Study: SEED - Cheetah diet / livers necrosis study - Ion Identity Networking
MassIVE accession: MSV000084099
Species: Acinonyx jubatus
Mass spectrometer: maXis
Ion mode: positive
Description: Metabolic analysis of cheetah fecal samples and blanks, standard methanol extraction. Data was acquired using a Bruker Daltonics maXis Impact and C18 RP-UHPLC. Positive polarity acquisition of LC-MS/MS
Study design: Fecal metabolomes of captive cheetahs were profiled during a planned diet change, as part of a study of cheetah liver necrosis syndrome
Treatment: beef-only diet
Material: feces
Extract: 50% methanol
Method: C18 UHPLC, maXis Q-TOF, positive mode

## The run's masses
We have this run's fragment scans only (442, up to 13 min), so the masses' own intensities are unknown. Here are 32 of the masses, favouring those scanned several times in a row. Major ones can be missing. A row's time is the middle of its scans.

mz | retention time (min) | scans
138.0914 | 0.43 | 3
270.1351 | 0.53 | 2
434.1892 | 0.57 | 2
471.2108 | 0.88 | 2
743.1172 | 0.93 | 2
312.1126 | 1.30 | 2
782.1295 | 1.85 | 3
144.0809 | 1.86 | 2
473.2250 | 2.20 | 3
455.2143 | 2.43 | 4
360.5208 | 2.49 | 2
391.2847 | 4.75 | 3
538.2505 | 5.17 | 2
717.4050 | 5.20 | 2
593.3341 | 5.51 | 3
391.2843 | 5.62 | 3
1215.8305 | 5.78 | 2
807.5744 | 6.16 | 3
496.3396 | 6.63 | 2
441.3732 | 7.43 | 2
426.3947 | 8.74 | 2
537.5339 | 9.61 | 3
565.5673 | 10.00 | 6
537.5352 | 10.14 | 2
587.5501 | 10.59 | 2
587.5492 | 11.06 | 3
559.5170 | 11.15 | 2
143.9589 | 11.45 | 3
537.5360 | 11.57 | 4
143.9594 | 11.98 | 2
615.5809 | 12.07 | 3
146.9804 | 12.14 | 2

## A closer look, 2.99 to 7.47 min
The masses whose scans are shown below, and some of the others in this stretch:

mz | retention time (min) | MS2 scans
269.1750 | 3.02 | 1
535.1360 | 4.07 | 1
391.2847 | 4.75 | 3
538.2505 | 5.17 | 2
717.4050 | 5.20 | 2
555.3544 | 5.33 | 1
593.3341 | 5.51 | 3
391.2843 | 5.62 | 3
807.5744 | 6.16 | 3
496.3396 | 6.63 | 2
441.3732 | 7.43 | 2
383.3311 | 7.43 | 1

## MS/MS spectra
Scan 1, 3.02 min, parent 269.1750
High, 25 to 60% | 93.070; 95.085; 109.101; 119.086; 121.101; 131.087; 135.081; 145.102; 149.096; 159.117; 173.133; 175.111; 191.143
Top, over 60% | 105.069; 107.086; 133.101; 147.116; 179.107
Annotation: Fragment formulas: 179.107 C11H15O2+, 147.116 C11H15+, 135.081 C9H11O+, 133.101 C10H13+, 107.086 C8H11+, 105.069 C8H9+. Ion formula C15H25O4+; adduct and structure open. Confidence 1.00.
Chance of each structure for C15H24O4 [M+H]+: Deoxydihydro-artemisinin, CC1CCC2C(C)C(O)OC3OC4(C)CCC1C32O4, p=6%; CC1CCC2C(C)COC3OC4(C)CCC1C32OO4, p=4%; other, p=90%

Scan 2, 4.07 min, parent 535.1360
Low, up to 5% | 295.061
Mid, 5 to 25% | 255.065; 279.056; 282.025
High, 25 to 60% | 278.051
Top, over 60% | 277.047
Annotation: Fragment formulas: 277.047 C15H10NaO4+, 255.065 C15H11O4+. Ion C30H24NaO8+, likely [M+Na]+ of C30H24O8; structure open. Confidence 0.92.

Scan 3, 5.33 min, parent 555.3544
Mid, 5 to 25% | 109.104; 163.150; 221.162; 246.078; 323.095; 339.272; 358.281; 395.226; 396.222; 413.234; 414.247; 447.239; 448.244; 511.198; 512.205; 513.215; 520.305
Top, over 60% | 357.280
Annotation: Ion C30H51O9+, likely [M+H]+ of C30H50O9; structure open. Confidence 0.90.
Chance of each structure for C30H50O9 [M+H]+: CC(CCC(=O)O)C1CCC2C3CCC4CC(OC5OC(CO)C(O)C(O)C5O)CCC4(C)C3CC(O)C12C, p=23%; chenodeoxycholic acid-3-O-glucoside, CC(CCC(=O)O)C1CCC2C3C(O)CC4CC(OC5OC(CO)C(O)C(O)C5O)CCC4(C)C3CCC12C, p=16%; CC(CCC(=O)O)C1CCC2C3CC(OC4OC(CO)C(O)C(O)C4O)C4CC(O)CCC4(C)C3CCC12C, p=10%; other, p=51%

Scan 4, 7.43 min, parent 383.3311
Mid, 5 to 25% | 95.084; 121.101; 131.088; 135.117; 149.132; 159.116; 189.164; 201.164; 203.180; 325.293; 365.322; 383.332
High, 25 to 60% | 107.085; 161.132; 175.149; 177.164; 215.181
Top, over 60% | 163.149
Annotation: Ion formula C27H43O+; adduct and structure open. Confidence 1.00.

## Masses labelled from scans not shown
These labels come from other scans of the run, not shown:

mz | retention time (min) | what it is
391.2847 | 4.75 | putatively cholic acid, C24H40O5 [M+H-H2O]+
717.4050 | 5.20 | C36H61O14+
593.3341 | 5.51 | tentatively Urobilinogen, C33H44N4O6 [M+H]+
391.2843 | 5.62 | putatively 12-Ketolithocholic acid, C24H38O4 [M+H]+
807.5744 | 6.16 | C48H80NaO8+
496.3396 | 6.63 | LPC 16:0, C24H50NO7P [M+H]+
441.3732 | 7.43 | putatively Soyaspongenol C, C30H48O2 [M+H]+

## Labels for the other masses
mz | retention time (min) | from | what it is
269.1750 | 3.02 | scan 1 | C15H25O4+
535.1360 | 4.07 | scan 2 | probably C30H24O8 [M+Na]+
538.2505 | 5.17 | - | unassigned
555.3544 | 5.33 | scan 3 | probably C30H50O9 [M+H]+
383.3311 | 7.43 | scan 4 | C27H43O+